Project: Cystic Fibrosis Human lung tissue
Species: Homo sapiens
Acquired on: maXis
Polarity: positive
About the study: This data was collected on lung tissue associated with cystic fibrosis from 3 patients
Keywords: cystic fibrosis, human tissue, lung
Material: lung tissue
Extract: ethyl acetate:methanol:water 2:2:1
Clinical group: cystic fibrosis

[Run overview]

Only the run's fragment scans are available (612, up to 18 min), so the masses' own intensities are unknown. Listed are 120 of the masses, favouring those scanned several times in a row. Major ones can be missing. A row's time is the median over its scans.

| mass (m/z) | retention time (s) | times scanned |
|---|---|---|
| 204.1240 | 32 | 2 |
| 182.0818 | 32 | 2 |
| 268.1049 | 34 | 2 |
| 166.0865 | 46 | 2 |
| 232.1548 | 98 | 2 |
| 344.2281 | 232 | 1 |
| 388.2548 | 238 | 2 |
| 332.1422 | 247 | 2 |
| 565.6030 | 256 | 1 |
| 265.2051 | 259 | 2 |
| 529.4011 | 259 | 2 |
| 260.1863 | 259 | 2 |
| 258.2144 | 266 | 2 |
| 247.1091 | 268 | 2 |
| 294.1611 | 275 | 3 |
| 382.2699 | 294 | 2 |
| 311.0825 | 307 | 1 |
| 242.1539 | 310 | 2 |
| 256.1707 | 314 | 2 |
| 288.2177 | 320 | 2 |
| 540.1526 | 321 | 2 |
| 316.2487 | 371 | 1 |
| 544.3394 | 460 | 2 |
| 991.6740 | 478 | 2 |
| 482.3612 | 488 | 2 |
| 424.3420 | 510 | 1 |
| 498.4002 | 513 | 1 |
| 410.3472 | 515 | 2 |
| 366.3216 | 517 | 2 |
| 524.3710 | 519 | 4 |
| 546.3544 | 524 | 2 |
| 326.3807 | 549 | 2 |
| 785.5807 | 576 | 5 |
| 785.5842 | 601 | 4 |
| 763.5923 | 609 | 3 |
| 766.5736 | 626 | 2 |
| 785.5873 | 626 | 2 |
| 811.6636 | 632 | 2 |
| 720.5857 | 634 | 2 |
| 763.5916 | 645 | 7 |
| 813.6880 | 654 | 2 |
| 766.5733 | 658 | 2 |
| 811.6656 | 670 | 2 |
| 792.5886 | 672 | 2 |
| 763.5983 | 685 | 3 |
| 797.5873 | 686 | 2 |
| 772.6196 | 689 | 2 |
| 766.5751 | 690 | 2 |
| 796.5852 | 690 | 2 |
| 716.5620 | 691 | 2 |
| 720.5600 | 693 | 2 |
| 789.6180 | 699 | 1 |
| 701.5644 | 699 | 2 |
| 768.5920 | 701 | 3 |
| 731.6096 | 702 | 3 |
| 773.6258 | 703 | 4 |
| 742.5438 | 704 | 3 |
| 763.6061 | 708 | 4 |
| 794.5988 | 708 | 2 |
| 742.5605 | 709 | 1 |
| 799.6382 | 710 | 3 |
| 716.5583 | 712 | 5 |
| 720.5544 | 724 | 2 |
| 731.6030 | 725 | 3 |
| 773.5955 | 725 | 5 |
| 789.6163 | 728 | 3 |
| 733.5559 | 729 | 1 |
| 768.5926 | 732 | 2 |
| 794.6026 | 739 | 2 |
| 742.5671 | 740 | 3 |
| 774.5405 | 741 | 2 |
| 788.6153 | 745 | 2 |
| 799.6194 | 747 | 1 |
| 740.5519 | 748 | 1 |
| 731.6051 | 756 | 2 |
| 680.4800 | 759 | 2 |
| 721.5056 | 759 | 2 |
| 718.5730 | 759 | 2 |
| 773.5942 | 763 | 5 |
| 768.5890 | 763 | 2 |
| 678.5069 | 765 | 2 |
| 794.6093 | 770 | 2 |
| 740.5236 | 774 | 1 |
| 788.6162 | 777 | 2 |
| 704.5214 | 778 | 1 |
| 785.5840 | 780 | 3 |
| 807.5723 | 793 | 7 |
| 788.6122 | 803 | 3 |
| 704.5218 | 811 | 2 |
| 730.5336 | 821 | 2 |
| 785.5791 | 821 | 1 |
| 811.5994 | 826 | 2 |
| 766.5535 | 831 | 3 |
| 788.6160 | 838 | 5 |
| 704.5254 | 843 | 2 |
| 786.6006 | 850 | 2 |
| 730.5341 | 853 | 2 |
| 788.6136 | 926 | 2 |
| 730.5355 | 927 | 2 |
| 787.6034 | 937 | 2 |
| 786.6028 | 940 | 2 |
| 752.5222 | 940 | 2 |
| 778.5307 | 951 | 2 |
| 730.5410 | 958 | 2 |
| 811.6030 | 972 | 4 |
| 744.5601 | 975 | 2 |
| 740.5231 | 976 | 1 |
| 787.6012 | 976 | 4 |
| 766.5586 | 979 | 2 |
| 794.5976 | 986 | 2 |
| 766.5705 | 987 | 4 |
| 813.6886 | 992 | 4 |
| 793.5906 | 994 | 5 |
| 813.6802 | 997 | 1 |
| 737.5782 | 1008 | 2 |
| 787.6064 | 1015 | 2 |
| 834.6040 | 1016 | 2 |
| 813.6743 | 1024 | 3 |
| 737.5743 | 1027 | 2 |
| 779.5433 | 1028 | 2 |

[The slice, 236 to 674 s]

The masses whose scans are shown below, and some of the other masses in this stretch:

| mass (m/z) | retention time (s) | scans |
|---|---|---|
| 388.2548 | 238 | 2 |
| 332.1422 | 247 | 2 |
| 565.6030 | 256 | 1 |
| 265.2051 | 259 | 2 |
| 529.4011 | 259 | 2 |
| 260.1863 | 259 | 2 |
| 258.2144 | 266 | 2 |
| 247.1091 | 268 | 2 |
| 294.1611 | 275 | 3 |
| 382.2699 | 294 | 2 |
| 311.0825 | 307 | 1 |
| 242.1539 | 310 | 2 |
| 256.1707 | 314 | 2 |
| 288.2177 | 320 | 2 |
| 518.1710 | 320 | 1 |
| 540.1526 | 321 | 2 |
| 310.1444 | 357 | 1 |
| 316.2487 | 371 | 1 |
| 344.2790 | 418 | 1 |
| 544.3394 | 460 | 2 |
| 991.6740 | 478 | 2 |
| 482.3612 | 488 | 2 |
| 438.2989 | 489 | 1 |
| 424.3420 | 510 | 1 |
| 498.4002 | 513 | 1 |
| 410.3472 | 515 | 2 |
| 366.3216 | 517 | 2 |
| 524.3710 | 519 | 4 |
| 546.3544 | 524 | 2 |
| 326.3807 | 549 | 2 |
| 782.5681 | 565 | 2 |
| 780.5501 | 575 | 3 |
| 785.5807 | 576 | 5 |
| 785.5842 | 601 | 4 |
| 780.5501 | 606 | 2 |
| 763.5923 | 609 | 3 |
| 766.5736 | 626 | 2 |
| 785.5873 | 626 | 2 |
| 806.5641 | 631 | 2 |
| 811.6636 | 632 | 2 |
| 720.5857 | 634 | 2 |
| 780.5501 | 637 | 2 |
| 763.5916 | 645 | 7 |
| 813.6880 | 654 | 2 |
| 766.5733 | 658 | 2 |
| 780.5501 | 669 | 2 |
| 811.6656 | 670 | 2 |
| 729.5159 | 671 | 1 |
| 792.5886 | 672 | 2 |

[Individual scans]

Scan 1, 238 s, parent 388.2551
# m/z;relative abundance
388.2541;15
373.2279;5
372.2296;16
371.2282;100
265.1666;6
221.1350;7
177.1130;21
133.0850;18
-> Likely Octaethylene glycol, OCCOCCOCCOCCOCCOCCOCCOCCO (C16H34O9, [M+NH4]+). Estimated probability 0.89.
Fragment ions:
  388.2541 = precursor
  371.2282 = C16H35O9+ (loss of NH3)
  177.1130 = C8H17O4+ (piece *CCOCCOCCOCCO)
  133.0850 = C6H13O3+ (piece *CCOCCOCCO)
Candidates for C16H34O9 [M+NH4]+, with the chance of each:
  89% Octaethylene glycol, OCCOCCOCCOCCOCCOCCOCCOCCO
  11% not listed

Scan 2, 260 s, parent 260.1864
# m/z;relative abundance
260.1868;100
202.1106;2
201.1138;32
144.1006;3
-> Best ion formula, uncertain: C13H26NO4+. This scan alone may not settle the call. Estimated probability 0.86.
Fragment ions:
  260.1868 = precursor
  201.1138 = C10H17O4+ (loss of C3H9N)
  144.1006 = C7H14NO2+

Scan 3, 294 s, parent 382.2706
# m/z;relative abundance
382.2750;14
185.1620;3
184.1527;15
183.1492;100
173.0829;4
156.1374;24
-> Ranked ion formulas (unconfirmed): C20H36N3O4+ 0.23.

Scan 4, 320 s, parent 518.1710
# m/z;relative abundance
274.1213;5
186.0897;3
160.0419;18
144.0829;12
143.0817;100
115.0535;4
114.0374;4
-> Level 2: piperacillin | C23H27N5O7S | [M+H]+ | CCN1CCN(C(=O)NC(C(=O)NC2C(=O)N3C2SC(C)(C)C3C(=O)O)c2ccccc2)C(=O)C1=O. Belongs to Organic acids and derivatives / Carboxylic acids and derivatives.
Fragment ions:
  160.0419 = C6H10NO2S+
  143.0817 = C6H11N2O2+ (piece *N1CCN(CC)C(=O)C1=O)
  115.0535 = C9H7+
  114.0374 = C5H8NS+

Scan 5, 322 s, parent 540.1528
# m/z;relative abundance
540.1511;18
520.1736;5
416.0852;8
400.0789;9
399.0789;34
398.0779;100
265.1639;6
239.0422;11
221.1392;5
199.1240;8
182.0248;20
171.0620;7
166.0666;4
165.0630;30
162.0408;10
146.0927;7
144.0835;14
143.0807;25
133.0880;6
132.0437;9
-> Comes out with scan 4, and together they fit one molecule, C23H27N5O7S, as [M+H]+ there and [M+Na]+ here. [M+Na]+ of C23H27N5O7S; probably piperacillin, CCN1CCN(C(=O)NC(C(=O)NC2C(=O)N3C2SC(C)(C)C3C(=O)O)c2ccccc2)C(=O)C1=O or a near isomer. Estimated probability 0.84. Likely class: Carboxylic acids and derivatives.
Fragment ions:
  540.1511 = precursor
  144.0835 = C7H14NS+

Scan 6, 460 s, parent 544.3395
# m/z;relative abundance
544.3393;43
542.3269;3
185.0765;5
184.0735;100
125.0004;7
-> Tentatively the lipid LPC 20:4 (C28H50NO7P, [M+H]+). Estimated probability 0.53.

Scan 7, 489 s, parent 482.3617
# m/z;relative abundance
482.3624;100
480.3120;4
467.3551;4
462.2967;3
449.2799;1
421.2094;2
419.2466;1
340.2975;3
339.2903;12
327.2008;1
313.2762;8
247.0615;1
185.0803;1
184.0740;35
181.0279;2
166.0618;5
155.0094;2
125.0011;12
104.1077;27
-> Probably LPC O-16:0, C24H52NO6P, as [M+H]+. Estimated probability 0.72.
Fragment ions:
  482.3624 = precursor
  339.2903 = C21H39O3+
  166.0618 = C5H13NO3P+
  155.0094 = C3H8O5P+
  104.1077 = C5H14NO+

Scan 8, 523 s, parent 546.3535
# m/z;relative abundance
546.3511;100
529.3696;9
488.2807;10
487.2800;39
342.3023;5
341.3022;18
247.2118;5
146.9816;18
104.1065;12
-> Tentatively the lipid LPC 18:0 (C26H54NO7P, [M+Na]+). Estimated probability 0.53.
Fragment ions:
  546.3511 = precursor
  487.2800 = C23H45NaO7P+ (loss of C3H9N)
  342.3023 = C20H40NO3+
  341.3022 = C21H41O3+
  146.9816 = C2H5NaO4P+
  104.1065 = C5H14NO+

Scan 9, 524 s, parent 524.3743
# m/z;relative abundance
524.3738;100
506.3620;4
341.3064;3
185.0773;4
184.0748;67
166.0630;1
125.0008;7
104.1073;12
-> Comes out with scan 8, and together they fit one molecule, C26H54NO7P, as [M+Na]+ there and [M+H]+ here. Fragments are those of a lysophosphatidylcholine. Mass fits LPC 18:0, C26H54NO7P, as [M+H]+.
Fragment ions:
  524.3738 = precursor
  506.3620 = C26H53NO6P+ (loss of H2O)
  104.1073 = C5H14NO+

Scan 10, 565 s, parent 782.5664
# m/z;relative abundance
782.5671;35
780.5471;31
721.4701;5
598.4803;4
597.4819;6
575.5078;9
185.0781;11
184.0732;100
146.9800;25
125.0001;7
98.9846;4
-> Best ion formula, uncertain: C44H81NO8P+. Estimated probability 0.70. Likely class: Glycerophospholipids.
Fragment ions:
  782.5671 = precursor
  575.5078 = C37H67O4+

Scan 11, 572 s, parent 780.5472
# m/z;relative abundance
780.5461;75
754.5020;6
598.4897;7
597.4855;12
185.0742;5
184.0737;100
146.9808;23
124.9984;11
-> Best ion formula, uncertain: C42H80NNaO8P+. Estimated probability 0.62. Likely class: Glycerophospholipids.
Fragment ions:
  780.5461 = precursor
  146.9808 = C2H5NaO4P+

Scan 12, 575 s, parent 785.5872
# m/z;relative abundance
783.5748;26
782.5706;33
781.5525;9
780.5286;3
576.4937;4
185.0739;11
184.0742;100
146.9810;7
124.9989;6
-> Tentatively the lipid PC 36:3 (C44H82NO8P, [M+H]+). The selected precursor is its M+1 isotope peak. Estimated probability 0.62.

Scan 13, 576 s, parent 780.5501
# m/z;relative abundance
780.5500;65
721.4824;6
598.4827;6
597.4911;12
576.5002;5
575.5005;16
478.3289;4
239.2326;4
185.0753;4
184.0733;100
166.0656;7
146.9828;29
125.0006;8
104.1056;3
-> Best ion formula, uncertain: C42H80NNaO8P+. Estimated probability 0.62. Likely class: Glycerophospholipids.
Fragment ions:
  780.5500 = precursor
  721.4824 = C39H71NaO8P+ (loss of C3H9N)
  166.0656 = C12H8N+

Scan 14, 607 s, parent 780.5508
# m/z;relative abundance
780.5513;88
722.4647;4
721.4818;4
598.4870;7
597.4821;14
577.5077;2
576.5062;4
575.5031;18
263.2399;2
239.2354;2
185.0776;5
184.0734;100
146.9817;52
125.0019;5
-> Best ion formula, uncertain: C42H80NNaO8P+. Estimated probability 0.62.
Fragment ions:
  780.5513 = precursor
  721.4818 = C39H71NaO8P+ (loss of C3H9N)
  146.9817 = C2H5NaO4P+

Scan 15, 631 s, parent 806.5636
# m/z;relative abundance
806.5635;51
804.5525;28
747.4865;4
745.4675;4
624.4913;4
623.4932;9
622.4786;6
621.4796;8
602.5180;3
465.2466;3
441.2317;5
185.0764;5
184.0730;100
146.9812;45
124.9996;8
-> C46H81NO8P+; most likely C46H80NO8P as [M+H]+. No structure assigned. This scan alone may not settle the call. Estimated probability 0.72.

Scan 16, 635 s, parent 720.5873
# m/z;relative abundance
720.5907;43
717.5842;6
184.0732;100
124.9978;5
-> C40H83NO7P+; most likely C40H82NO7P as [M+H]+. No structure assigned. Estimated probability 0.82. Likely class: Glycerophospholipids.

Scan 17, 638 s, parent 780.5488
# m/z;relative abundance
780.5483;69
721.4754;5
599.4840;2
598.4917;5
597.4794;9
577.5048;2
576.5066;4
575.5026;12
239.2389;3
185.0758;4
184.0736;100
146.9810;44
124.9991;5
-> Best ion formula, uncertain: C42H80NNaO8P+. Estimated probability 0.62. Likely class: Glycerophospholipids.
Fragment ions:
  780.5483 = precursor
  721.4754 = C39H71NaO8P+ (loss of C3H9N)
  146.9810 = C2H5NaO4P+

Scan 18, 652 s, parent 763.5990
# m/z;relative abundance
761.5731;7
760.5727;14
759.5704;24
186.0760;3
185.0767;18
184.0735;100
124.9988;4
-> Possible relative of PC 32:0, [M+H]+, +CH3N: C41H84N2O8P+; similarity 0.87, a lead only.

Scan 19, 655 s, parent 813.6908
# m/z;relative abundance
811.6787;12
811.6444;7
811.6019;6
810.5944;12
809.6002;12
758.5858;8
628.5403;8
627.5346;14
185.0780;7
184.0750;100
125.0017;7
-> Probably SM 42:2;O2, C47H93N2O6P, as [M+H]+. This scan alone may not settle the call. Estimated probability 0.83.
Fragment ions:
  628.5403 = C37H75NO4P+

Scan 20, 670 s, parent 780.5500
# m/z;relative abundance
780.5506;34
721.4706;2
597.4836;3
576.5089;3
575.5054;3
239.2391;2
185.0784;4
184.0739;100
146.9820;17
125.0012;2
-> Best ion formula, uncertain: C42H80NNaO8P+. Estimated probability 0.62.
Fragment ions:
  780.5506 = precursor
  146.9820 = C2H5NaO4P+

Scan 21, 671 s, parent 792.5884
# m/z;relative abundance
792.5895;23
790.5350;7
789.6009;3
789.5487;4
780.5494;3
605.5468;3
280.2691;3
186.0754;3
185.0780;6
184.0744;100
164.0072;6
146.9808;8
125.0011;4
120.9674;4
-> Probably PC O-38:6, C46H82NO7P, as [M+H]+. Estimated probability 0.83.

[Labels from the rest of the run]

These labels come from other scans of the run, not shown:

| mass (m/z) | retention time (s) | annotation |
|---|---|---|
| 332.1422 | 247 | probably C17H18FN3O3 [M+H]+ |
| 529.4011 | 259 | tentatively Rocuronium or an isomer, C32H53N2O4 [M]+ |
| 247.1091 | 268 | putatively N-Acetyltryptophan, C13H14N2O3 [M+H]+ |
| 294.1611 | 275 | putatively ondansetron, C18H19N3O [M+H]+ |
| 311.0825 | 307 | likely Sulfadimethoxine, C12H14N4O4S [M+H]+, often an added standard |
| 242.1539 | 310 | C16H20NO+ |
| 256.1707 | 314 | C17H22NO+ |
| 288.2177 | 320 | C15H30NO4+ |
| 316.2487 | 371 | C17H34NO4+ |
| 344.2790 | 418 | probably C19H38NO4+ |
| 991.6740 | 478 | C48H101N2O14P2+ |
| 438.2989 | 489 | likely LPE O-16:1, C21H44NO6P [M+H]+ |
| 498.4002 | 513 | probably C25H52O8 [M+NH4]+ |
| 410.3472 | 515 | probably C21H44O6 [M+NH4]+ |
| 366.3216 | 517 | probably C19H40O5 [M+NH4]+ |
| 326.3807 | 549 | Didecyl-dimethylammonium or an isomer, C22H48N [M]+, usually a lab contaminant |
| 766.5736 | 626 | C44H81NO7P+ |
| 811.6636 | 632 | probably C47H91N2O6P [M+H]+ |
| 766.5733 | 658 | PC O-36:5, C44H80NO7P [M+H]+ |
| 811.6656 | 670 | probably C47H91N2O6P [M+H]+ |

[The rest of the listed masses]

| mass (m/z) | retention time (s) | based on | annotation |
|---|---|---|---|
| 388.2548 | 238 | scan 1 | likely Octaethylene glycol, C16H34O9 [M+NH4]+, usually a lab contaminant |
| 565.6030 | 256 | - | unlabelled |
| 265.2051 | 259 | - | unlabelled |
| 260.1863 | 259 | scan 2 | tentatively C13H26NO4+ |
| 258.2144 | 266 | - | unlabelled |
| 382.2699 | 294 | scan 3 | unlabelled |
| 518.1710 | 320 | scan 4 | putatively piperacillin, C23H27N5O7S [M+H]+ |
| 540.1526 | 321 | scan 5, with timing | probably [M+Na]+ of the molecule that gives 518.1710 (putatively piperacillin) |
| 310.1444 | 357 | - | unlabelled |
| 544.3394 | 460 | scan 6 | tentatively LPC 20:4, C28H50NO7P [M+H]+ |
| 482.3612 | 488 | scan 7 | likely LPC O-16:0, C24H52NO6P [M+H]+ |
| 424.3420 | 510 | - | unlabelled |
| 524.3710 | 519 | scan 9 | LPC 18:0, C26H54NO7P [M+H]+ |
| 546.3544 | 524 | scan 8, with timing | probably [M+Na]+ of the molecule that gives 524.3710 (LPC 18:0) |
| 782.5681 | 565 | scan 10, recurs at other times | tentatively C44H81NO8P+ (perhaps background, or a peak's tail) |
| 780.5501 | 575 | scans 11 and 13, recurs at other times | tentatively C42H80NNaO8P+ (perhaps background, or a peak's tail) |
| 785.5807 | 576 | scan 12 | perhaps an isotope peak of C44H83NO8P+ |
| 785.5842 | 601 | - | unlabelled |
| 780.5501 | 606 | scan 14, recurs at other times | tentatively C42H80NNaO8P+ (perhaps background, or a peak's tail) |
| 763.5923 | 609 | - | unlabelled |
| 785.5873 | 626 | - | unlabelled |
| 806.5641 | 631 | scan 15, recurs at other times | probably C46H80NO8P [M+H]+ (perhaps background, or a peak's tail) |
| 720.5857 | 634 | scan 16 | probably C40H82NO7P [M+H]+ |
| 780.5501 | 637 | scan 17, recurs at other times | tentatively C42H80NNaO8P+ (perhaps background, or a peak's tail) |
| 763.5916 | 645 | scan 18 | unlabelled |
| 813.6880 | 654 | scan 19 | likely SM 42:2;O2, C47H93N2O6P [M+H]+ |
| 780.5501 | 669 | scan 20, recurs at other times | tentatively C42H80NNaO8P+ (perhaps background, or a peak's tail) |
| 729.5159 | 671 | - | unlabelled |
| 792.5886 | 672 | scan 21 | likely PC O-38:6, C46H82NO7P [M+H]+ |

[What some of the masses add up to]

- At 320 s, 2 masses probably come from one molecule, putatively piperacillin (C23H27N5O7S): 518.1710 [M+H]+ and 540.1526 [M+Na]+.
- At 519 s, 2 masses probably come from one molecule, LPC 18:0 (C26H54NO7P): 524.3710 [M+H]+ and 546.3544 [M+Na]+.